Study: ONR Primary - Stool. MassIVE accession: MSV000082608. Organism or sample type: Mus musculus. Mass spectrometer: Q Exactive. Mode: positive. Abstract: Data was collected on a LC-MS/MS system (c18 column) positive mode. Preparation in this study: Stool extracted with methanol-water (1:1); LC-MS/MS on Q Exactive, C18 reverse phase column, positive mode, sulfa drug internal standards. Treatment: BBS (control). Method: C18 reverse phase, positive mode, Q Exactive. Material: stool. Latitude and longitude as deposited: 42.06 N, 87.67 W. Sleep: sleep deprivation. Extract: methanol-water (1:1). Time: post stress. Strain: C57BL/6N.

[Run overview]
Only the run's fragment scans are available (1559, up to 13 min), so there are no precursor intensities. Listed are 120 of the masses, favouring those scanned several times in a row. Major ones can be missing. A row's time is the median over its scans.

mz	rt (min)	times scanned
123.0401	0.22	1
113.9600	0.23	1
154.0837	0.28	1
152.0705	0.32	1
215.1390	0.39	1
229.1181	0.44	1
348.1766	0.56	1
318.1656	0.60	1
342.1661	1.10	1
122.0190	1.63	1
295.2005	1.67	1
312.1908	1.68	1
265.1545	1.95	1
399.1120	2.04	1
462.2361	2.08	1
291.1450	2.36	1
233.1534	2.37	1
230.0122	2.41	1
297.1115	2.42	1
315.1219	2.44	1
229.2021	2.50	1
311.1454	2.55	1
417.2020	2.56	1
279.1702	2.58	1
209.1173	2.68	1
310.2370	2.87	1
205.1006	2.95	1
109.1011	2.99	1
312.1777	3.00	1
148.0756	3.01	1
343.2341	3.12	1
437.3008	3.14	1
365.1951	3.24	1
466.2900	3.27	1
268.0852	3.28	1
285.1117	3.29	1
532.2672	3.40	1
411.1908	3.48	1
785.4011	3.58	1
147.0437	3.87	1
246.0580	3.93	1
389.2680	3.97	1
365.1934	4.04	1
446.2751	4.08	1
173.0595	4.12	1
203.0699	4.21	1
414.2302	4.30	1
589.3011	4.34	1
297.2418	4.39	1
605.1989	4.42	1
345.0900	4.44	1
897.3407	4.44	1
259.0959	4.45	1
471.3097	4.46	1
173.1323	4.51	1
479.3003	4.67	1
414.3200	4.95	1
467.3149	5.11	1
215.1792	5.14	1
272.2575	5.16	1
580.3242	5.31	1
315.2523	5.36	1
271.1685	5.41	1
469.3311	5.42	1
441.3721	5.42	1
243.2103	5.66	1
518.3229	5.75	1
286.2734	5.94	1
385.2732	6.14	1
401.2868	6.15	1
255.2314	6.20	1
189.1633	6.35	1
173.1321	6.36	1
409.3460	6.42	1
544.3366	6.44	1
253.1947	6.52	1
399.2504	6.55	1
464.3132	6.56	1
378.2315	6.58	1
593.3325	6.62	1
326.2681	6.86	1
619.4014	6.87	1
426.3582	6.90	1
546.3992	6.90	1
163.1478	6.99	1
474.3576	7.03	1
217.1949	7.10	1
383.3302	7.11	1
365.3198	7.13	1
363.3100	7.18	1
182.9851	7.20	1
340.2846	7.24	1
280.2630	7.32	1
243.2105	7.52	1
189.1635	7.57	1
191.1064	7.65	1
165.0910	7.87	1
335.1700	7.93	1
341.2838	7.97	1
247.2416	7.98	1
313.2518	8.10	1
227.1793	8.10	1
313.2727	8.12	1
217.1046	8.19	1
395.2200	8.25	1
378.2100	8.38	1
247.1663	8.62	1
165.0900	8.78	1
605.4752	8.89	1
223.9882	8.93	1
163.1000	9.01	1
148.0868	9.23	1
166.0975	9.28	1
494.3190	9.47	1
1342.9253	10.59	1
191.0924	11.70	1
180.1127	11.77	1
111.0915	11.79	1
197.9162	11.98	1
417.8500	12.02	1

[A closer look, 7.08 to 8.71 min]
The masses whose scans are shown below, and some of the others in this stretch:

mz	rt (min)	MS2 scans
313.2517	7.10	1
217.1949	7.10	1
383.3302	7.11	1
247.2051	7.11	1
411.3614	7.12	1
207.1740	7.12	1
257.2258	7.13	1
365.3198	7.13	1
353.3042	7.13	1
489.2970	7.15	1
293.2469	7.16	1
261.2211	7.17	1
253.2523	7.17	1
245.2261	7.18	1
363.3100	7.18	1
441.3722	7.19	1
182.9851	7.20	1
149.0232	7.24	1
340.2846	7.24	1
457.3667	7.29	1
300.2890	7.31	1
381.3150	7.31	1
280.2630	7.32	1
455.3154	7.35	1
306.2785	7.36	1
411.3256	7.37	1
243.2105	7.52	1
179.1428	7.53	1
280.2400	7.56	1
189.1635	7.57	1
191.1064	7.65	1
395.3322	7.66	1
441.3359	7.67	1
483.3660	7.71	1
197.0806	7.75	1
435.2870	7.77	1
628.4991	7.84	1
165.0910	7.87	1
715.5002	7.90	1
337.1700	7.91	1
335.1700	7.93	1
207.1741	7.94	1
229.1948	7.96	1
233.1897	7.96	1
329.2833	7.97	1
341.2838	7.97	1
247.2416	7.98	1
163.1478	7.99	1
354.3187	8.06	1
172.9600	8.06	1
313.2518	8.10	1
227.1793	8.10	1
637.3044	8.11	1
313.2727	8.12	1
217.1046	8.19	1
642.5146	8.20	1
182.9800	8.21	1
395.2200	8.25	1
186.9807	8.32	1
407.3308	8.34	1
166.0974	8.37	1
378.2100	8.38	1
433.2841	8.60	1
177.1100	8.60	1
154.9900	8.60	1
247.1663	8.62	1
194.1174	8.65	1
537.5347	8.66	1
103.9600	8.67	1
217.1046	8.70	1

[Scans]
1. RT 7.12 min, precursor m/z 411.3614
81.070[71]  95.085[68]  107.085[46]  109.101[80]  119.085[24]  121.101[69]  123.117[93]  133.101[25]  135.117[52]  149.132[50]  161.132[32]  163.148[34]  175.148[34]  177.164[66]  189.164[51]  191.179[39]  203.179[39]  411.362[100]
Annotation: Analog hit: Katonic acid methyl ester | COC(=O)C1(C)CCC2(C)CCC3(C)C(=CCC4C5(C)CCC(O)C(C)(C)C5CCC43C)C2C1 | [M+H-H2O]+ | delta -42.0106 | -C2H2O. That gives C29H47O+. Treat the relationship as a lead only.
Annotated peaks:
  81.070 C6H9+
  95.085 C7H11+
  107.085 C8H11+
  109.101 C8H13+
  119.085 C9H11+
  121.101 C9H13+
  123.117 C9H15+
  133.101 C10H13+
  135.117 C10H15+
  149.132 C11H17+
  161.132 C12H17+
  163.148 C12H19+
  175.148 C13H19+
  177.164 C13H21+
  189.164 C14H21+
  191.179 C14H23+
  203.179 C15H23+
  411.362 C29H47O+ precursor

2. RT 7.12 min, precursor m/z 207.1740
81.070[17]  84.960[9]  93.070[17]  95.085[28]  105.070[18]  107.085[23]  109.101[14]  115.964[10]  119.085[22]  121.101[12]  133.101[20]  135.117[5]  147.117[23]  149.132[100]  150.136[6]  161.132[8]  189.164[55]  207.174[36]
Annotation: Ion formula C14H23O+; adduct and structure open. Estimated probability 1.00.
Annotated peaks:
  81.070 C6H9+
  93.070 C7H9+
  95.085 C7H11+
  105.070 C8H9+
  107.085 C8H11+
  109.101 C8H13+ (loss of C6H10O)
  119.085 C9H11+ (loss of C5H12O)
  121.101 C9H13+ (loss of C5H10O)
  133.101 C10H13+ (loss of C4H10O)
  135.117 C10H15+ (loss of C4H8O)
  147.117 C11H15+ (loss of C3H8O)
  149.132 C11H17+ (loss of C3H6O)
  161.132 C12H17+ (loss of C2H6O)
  189.164 C14H21+ (loss of H2O)
  207.174 C14H23O+ precursor
Chance of each structure for C14H22O [M+H]+:
  alpha-Irone, CC(=O)C=CC1C(C)=CCC(C)C1(C)C 0.10
  none of these 0.90

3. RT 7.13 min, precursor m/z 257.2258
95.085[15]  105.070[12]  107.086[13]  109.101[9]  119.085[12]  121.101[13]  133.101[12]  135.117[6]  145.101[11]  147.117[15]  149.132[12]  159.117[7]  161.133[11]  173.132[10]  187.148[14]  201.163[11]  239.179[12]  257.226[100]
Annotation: Ion formula C19H29+; adduct and structure open. Estimated probability 1.00.
Annotated peaks:
  95.085 C7H11+
  105.070 C8H9+
  107.086 C8H11+
  109.101 C8H13+
  119.085 C9H11+
  121.101 C9H13+
  133.101 C10H13+
  135.117 C10H15+
  145.101 C11H13+
  147.117 C11H15+
  149.132 C11H17+
  159.117 C12H15+ (loss of C7H14)
  161.133 C12H17+ (loss of C7H12)
  173.132 C13H17+ (loss of C6H12)
  187.148 C14H19+ (loss of C5H10)
  201.163 C15H21+ (loss of C4H8)
  257.226 C19H29+ precursor

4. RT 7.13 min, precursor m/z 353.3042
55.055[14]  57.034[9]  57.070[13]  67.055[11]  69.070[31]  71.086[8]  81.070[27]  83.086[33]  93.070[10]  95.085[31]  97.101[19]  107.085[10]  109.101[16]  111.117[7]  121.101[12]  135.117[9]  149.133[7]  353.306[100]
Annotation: Ion formula C22H41O3+; adduct and structure open. Estimated probability 1.00. Likely class: Glycerolipids.
Annotated peaks:
  55.055 C4H7+
  57.034 C3H5O+
  57.070 C4H9+
  67.055 C5H7+
  69.070 C5H9+
  71.086 C5H11+
  81.070 C6H9+
  83.086 C6H11+
  93.070 C7H9+
  95.085 C7H11+
  97.101 C7H13+
  107.085 C8H11+
  109.101 C8H13+
  111.117 C8H15+
  121.101 C9H13+
  135.117 C10H15+
  149.133 C11H17+
  353.306 C22H41O3+ precursor

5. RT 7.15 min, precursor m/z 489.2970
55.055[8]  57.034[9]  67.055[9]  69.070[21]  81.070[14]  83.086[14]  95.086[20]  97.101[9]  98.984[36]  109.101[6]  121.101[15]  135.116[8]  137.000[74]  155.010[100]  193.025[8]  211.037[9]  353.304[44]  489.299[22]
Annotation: Best ion formula, uncertain: C30H42NaO4+. Another ion of the same compound would help confirm this. Estimated probability 0.90.
Annotated peaks:
  55.055 C4H7+
  57.034 C3H5O+
  67.055 C5H7+
  69.070 C5H9+
  81.070 C6H9+
  83.086 C6H11+
  95.086 C7H11+
  97.101 C7H13+
  109.101 C8H13+
  121.101 C9H13+
  135.116 C10H15+
  193.025 C11H6NaO2+
  211.037 C11H8NaO3+
  489.299 C30H42NaO4+ precursor

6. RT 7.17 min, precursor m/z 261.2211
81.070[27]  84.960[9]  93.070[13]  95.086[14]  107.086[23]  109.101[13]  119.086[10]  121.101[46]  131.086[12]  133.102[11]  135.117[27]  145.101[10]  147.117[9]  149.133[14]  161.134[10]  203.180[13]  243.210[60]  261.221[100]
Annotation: Ion formula C18H29O+; adduct and structure open. Estimated probability 1.00. Likely class: Fatty Acyls.
Annotated peaks:
  81.070 C6H9+
  93.070 C7H9+
  95.086 C7H11+
  107.086 C8H11+
  109.101 C8H13+
  119.086 C9H11+
  121.101 C9H13+
  131.086 C10H11+
  133.102 C10H13+
  135.117 C10H15+
  145.101 C11H13+
  147.117 C11H15+
  149.133 C11H17+
  203.180 C15H23+ (loss of C3H6O)
  243.210 C18H27+ (loss of H2O)
  261.221 C18H29O+ precursor

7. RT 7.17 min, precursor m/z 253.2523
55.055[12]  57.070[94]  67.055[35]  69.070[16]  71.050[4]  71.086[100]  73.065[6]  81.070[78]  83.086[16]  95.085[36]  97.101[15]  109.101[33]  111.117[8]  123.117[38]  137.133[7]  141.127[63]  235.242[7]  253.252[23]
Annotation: Ion formula C17H33O+; adduct and structure open. Estimated probability 1.00. Likely class: Fatty Acyls.
Annotated peaks:
  55.055 C4H7+
  57.070 C4H9+
  67.055 C5H7+
  69.070 C5H9+
  71.050 C4H7O+
  71.086 C5H11+
  73.065 C4H9O+
  81.070 C6H9+
  83.086 C6H11+
  95.085 C7H11+
  97.101 C7H13+
  109.101 C8H13+
  111.117 C8H15+
  123.117 C9H15+
  137.133 C10H17+
  141.127 C9H17O+
  235.242 C17H31+ (loss of H2O)
  253.252 C17H33O+ precursor

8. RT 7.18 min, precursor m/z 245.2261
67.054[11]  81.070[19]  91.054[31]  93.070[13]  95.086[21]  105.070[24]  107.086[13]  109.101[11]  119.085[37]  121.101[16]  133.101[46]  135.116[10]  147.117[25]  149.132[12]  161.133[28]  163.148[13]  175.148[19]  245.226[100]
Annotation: Ion formula C18H29+; adduct and structure open. Estimated probability 1.00.
Annotated peaks:
  67.054 C5H7+
  81.070 C6H9+
  91.054 C7H7+
  93.070 C7H9+
  95.086 C7H11+
  105.070 C8H9+
  107.086 C8H11+
  109.101 C8H13+
  119.085 C9H11+
  121.101 C9H13+
  133.101 C10H13+
  135.116 C10H15+
  147.117 C11H15+ (loss of C7H14)
  149.132 C11H17+ (loss of C7H12)
  161.133 C12H17+ (loss of C6H12)
  163.148 C12H19+ (loss of C6H10)
  175.148 C13H19+ (loss of C5H10)
  245.226 C18H29+ precursor

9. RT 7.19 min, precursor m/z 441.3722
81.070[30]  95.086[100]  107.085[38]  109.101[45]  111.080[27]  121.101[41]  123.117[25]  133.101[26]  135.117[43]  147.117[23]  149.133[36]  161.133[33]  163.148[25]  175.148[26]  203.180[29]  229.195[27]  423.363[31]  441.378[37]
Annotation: Ion formula C30H49O2+; adduct and structure open. Estimated probability 1.00. Likely class: Prenol lipids.
Annotated peaks:
  81.070 C6H9+
  95.086 C7H11+
  107.085 C8H11+
  109.101 C8H13+
  111.080 C7H11O+
  121.101 C9H13+
  123.117 C9H15+
  133.101 C10H13+
  135.117 C10H15+
  147.117 C11H15+
  149.133 C11H17+
  161.133 C12H17+
  163.148 C12H19+
  175.148 C13H19+
  203.180 C15H23+
  229.195 C17H25+
  423.363 C30H47O+ (loss of H2O)
  441.378 C30H49O2+ precursor
Chance of each structure for C30H48O2 [M+H]+:
  allobetulone, CC1(C)CCC23CCC4(C)C(CCC5C6(C)CCC(=O)C(C)(C)C6CCC54C)C2C1OC3 0.08
  Betulinaldehyde, C=C(C)C1CCC2(C=O)CCC3(C)C(CCC4C5(C)CCC(O)C(C)(C)C5CCC43C)C12 0.04
  CC1(C)CCC23CCC4(C)C(CCC5C6(C)C(=O)CCC(C)(C)C6CCC54C)C2C1OC3 0.04
  C=C(C=O)C1CCC2(C)CCC3(C)C(CCC4C5(C)CCC(O)C(C)(C)C5CCC43C)C12 0.03
  none of these 0.81

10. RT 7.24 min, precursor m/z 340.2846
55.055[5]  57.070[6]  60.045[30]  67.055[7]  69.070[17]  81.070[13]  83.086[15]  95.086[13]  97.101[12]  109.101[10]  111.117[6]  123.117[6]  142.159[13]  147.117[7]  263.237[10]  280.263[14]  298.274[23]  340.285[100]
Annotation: Likely formula C20H37NO3 ([M+H]+, ion C20H38NO3+). Estimated probability 0.80.
Annotated peaks:
  55.055 C4H7+
  57.070 C4H9+
  60.045 C2H6NO+
  67.055 C5H7+
  69.070 C5H9+
  81.070 C6H9+
  83.086 C6H11+
  95.086 C7H11+
  97.101 C7H13+
  109.101 C8H13+
  111.117 C8H15+
  123.117 C9H15+
  142.159 C9H20N+
  147.117 C11H15+
  263.237 C18H31O+ (loss of C2H7NO2)
  280.263 C18H34NO+ (loss of C2H4O2)
  298.274 C18H36NO2+ (loss of C2H2O)
  340.285 C20H38NO3+ precursor

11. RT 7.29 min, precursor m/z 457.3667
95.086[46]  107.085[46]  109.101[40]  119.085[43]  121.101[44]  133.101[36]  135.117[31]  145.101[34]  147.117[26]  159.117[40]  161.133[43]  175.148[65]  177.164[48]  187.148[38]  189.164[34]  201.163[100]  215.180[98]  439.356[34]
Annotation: Likely formula C30H48O3 ([M+H]+, ion C30H49O3+). Estimated probability 0.75. Likely class: Prenol lipids.
Annotated peaks:
  95.086 C7H11+
  107.085 C8H11+
  109.101 C8H13+
  119.085 C9H11+
  121.101 C9H13+
  133.101 C10H13+
  135.117 C10H15+
  145.101 C11H13+
  147.117 C11H15+
  159.117 C12H15+
  161.133 C12H17+
  175.148 C13H19+
  177.164 C13H21+
  187.148 C14H19+
  189.164 C14H21+
  201.163 C15H21+
  215.180 C16H23+
  439.356 C30H47O2+ (loss of H2O)

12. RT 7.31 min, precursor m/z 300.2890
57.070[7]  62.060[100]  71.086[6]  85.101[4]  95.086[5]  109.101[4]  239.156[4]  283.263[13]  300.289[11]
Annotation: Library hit: Palmitoylethanolamide; C18H37NO2; [M+H]+; C(CCCCCCCCCC)CCCCC(=O)NCCO. Shorthand NAE 16:0. Chain, branch and double-bond positions are not determined. (Carboximidic acids and derivatives).
Annotated peaks:
  57.070 C4H9+
  62.060 C2H8NO+
  71.086 C5H11+
  85.101 C6H13+
  95.086 C7H11+
  109.101 C8H13+
  283.263 C18H35O2+ (loss of NH3)
  300.289 C18H38NO2+ precursor

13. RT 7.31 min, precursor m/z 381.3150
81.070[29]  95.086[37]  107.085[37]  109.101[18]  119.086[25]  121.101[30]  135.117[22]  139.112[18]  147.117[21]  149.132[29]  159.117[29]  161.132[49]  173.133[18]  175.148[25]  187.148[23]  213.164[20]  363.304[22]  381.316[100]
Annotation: Ion formula C27H41O+; adduct and structure open. Estimated probability 0.96. Likely class: Steroids and steroid derivatives.
Annotated peaks:
  81.070 C6H9+
  95.086 C7H11+
  107.085 C8H11+
  109.101 C8H13+
  119.086 C9H11+
  121.101 C9H13+
  135.117 C10H15+
  139.112 C9H15O+
  147.117 C11H15+
  149.132 C11H17+
  159.117 C12H15+
  161.132 C12H17+
  173.133 C13H17+
  175.148 C13H19+
  187.148 C14H19+
  213.164 C16H21+
  363.304 C27H39+ (loss of H2O)
  381.316 C27H41O+ precursor

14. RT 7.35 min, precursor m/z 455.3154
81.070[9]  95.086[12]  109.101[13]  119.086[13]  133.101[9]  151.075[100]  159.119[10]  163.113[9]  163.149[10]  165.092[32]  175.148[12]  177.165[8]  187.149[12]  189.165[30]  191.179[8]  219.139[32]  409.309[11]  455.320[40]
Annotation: Ion formula C29H43O4+; adduct and structure open. Estimated probability 0.99.
Annotated peaks:
  81.070 C6H9+
  95.086 C7H11+
  109.101 C8H13+
  119.086 C9H11+
  133.101 C10H13+
  151.075 C9H11O2+
  163.113 C11H15O+
  163.149 C12H19+
  165.092 C10H13O2+
  175.148 C13H19+
  177.165 C13H21+
  187.149 C14H19+
  191.179 C14H23+
  409.309 C28H41O2+ (loss of CH2O2)
  455.320 C29H43O4+ precursor
Chance of each structure for C29H42O4 [M+H]+:
  wilforic acid A, Cc1c(O)c(O)cc2c1CCC1C2(C)CCC2(C)C3CC(C)(C(=O)O)CCC3(C)CCC12C 0.10
  CC1=C(O)C(=O)C=C2C3CCC4(C)C5CC(C)(C(=O)O)CCC5(C)CCC4(C)C3CCC21C 0.05
  CC1=C(O)C(=O)CC2(C)C1CCC1(C)C2CC=C2C3C(C)C(C)CCC3(C(=O)O)CCC21C (in silico) 0.03
  none of these 0.82

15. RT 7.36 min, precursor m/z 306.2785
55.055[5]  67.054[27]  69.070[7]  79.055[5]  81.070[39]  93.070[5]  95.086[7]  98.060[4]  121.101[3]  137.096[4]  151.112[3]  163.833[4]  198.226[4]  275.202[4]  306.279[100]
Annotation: Ion formula C20H36NO+; adduct and structure open. Estimated probability 1.00.
Annotated peaks:
  55.055 C4H7+
  67.054 C5H7+
  69.070 C5H9+
  79.055 C6H7+
  81.070 C6H9+
  93.070 C7H9+
  95.086 C7H11+
  98.060 C5H8NO+
  121.101 C9H13+
  137.096 C9H13O+
  151.112 C10H15O+
  306.279 C20H36NO+ precursor

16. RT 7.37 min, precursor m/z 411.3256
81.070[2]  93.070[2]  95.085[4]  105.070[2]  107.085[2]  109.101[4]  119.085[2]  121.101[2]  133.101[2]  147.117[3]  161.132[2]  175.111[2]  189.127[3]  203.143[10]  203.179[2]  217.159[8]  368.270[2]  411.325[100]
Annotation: Ion formula C28H43O2+; adduct and structure open. Estimated probability 0.99.
Annotated peaks:
  81.070 C6H9+
  93.070 C7H9+
  95.085 C7H11+
  105.070 C8H9+
  107.085 C8H11+
  109.101 C8H13+
  119.085 C9H11+
  121.101 C9H13+
  133.101 C10H13+
  147.117 C11H15+
  161.132 C12H17+
  175.111 C12H15O+
  189.127 C13H17O+
  203.143 C14H19O+
  203.179 C15H23+
  217.159 C15H21O+
  368.270 C25H36O2+•
  411.325 C28H43O2+ precursor

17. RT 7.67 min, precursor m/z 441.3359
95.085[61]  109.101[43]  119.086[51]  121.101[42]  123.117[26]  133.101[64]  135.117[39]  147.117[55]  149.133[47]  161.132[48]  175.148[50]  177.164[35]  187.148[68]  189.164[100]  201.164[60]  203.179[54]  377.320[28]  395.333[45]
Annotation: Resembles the [M+H-H2O]+ spectrum of arjunic acid (CC1(C)CCC2(C(=O)O)CCC3(C)C(=CCC4C5(C)CC(O)C(O)C(C)(C)C5CCC43C)C2C1O, m/z 471.3469); the precursor differs by -CH2O. Ion formula C29H45O3+. The formula is firmer than the structure.
Annotated peaks:
  95.085 C7H11+
  109.101 C8H13+
  119.086 C9H11+
  121.101 C9H13+
  123.117 C9H15+
  133.101 C10H13+
  135.117 C10H15+
  147.117 C11H15+
  149.133 C11H17+
  161.132 C12H17+
  175.148 C13H19+
  177.164 C13H21+
  187.148 C14H19+
  189.164 C14H21+
  201.164 C15H21+
  203.179 C15H23+
  377.320 C28H41+ (loss of CH2O2 + H2O)

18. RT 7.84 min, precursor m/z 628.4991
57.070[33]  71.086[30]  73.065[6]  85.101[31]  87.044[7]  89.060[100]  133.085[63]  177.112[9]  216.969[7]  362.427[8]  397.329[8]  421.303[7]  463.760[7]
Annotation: Likely formula C32H66O10 ([M+NH4]+, ion C32H70NO10+). Estimated probability 0.95. Likely class: Organooxygen compounds.
Annotated peaks:
  57.070 C4H9+
  71.086 C5H11+
  73.065 C4H9O+
  85.101 C6H13+
  87.044 C4H7O2+
  89.060 C4H9O2+
  133.085 C6H13O3+
  177.112 C8H17O4+
Chance of each structure for C32H66O10 [M+NH4]+:
  CCCCCCCCCCCCCCOCCOCCOCCOCCOCCOCCOCCOCCOCCO 0.50
  none of these 0.50

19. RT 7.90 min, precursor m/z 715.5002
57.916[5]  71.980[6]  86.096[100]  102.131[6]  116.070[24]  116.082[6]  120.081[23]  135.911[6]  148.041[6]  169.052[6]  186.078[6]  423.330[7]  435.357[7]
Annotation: Likely formula C40H66N4O7 ([M+H]+, ion C40H67N4O7+). Estimated probability 0.90. Likely class: Polypeptides.
Annotated peaks:
  86.096 C5H12N+
  116.070 C5H10NO2+
  116.082 C4H10N3O+
  120.081 C8H10N+
  435.357 C26H47N2O3+

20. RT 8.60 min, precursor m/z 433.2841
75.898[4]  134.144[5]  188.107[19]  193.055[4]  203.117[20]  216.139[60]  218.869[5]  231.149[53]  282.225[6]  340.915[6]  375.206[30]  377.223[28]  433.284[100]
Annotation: Ion formula C28H37N2O2+; adduct and structure open. Estimated probability 0.99. Likely class: Quinolines and derivatives.
Annotated peaks:
  188.107 C12H14NO+
  203.117 C12H15N2O+
  231.149 C14H19N2O+
  375.206 C24H27N2O2+ (loss of C4H10)
  377.223 C24H29N2O2+ (loss of C4H8)
  433.284 C28H37N2O2+ precursor

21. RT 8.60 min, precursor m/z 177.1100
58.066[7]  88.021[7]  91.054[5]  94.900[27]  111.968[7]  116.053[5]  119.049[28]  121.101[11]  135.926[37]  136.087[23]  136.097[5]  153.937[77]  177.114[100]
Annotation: Fragments with one fitting formula: 136.097 C5H14NO3+, 58.066 C3H8N+. No confident formula. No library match.

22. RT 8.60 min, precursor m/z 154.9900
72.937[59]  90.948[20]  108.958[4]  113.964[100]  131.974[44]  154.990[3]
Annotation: Likely inorganic or metal-containing ion. Estimated probability 0.80.

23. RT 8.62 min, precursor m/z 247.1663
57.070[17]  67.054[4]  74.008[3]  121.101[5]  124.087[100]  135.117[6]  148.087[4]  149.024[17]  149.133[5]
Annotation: Best ion formula, uncertain: C12H19N6+. Estimated probability 0.87.
Annotated peaks:
  57.070 C4H9+
  67.054 C5H7+
  124.087 C6H10N3+

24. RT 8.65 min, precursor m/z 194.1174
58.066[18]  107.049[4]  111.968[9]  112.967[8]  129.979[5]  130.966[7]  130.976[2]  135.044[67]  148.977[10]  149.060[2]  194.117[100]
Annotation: [M]+ of C11H16NO2; best candidate, uncertain: (4-carboxyphenyl)methyl-trimethylazanium, C[N+](C)(C)Cc1ccc(C(=O)O)cc1. Estimated probability 0.53.
Annotated peaks:
  58.066 C3H8N+
  107.049 C7H7O+ (loss of C4H9NO)
  135.044 C8H7O2+ (loss of C3H9N)
  194.117 C11H16NO2+ precursor
Chance of each structure for C11H16NO2 [M]+:
  (4-carboxyphenyl)methyl-trimethylazanium, C[N+](C)(C)Cc1ccc(C(=O)O)cc1 0.53
  none of these 0.47

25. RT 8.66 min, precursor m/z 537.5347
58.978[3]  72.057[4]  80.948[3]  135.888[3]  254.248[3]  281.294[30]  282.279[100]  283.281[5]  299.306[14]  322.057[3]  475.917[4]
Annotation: [M+H]+ of C34H68N2O2; a weak lead is N-[2-(hexadecanoylamino)ethyl]hexadecanamide, CCCCCCCCCCCCCCCC(=O)NCCNC(=O)CCCCCCCCCCCCCCC or something close to it. Estimated probability 0.66. Likely class: Fatty Acyls.
Annotated peaks:
  281.294 C18H37N2+
  282.279 C18H36NO+
  299.306 C18H39N2O+

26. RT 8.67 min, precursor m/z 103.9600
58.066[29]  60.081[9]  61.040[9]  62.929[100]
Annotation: Likely inorganic or metal-containing ion. A better scan would help confirm this. Estimated probability 0.78.

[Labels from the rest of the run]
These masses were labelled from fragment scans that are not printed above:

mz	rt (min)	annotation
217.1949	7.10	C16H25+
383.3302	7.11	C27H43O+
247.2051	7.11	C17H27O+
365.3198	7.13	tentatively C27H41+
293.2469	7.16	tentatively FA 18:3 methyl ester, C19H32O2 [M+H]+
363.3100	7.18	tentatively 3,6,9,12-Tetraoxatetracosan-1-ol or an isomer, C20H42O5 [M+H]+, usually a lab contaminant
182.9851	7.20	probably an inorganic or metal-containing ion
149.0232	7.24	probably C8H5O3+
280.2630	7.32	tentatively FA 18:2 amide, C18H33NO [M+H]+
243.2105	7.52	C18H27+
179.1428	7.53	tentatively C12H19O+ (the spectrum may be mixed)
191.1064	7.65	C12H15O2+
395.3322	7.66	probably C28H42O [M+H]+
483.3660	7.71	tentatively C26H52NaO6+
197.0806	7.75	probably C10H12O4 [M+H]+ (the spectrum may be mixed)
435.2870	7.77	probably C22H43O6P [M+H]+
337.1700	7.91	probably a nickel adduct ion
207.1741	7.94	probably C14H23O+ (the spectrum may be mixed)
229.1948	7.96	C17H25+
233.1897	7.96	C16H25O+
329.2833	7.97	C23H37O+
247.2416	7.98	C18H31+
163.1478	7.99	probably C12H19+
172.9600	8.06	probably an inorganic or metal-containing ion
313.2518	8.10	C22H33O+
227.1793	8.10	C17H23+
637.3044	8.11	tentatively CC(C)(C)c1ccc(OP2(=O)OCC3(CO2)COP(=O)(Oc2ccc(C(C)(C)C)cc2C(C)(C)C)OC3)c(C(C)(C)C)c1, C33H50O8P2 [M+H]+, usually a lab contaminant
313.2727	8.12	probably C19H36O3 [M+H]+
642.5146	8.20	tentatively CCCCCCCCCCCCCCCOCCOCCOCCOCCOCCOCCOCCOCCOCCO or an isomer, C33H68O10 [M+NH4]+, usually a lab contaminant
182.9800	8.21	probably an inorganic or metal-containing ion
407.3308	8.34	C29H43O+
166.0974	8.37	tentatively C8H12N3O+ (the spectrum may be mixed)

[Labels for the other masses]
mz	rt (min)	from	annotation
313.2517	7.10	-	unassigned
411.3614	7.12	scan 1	C29H47O+
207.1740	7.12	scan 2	C14H23O+
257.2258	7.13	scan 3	C19H29+
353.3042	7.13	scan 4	C22H41O3+
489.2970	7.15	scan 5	tentatively C30H42NaO4+
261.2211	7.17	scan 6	C18H29O+
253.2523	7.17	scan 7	C17H33O+
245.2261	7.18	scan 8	C18H29+
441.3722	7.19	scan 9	C30H49O2+
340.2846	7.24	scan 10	probably C20H37NO3 [M+H]+
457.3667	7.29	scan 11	probably C30H48O3 [M+H]+
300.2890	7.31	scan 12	putatively Palmitoylethanolamide or an isomer, C18H37NO2 [M+H]+
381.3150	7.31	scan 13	C27H41O+
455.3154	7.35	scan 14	C29H43O4+
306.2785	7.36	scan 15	C20H36NO+
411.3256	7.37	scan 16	C28H43O2+
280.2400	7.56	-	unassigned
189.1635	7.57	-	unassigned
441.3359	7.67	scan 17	C29H45O3+
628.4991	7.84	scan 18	probably C32H66O10 [M+NH4]+, in a PEG-type series, so probably a contaminant
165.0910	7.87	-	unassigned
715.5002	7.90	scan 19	probably C40H66N4O7 [M+H]+
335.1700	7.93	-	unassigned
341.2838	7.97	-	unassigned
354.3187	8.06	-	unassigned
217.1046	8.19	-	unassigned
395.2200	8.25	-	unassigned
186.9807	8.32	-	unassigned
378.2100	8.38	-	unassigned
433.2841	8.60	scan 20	C28H37N2O2+
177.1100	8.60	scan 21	unassigned
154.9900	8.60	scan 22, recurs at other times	probably an inorganic or metal-containing ion (perhaps background, or a peak's tail)
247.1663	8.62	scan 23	tentatively C12H19N6+
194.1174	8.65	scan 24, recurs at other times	tentatively (4-carboxyphenyl)methyl-trimethylazanium, C11H16NO2 [M]+, usually a lab contaminant (perhaps background, or a peak's tail)
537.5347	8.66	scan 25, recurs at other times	tentatively N-[2-(hexadecanoylamino)ethyl]hexadecanamide or an isomer, C34H68N2O2 [M+H]+, usually a lab contaminant (perhaps background, or a peak's tail)
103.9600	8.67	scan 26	probably an inorganic or metal-containing ion
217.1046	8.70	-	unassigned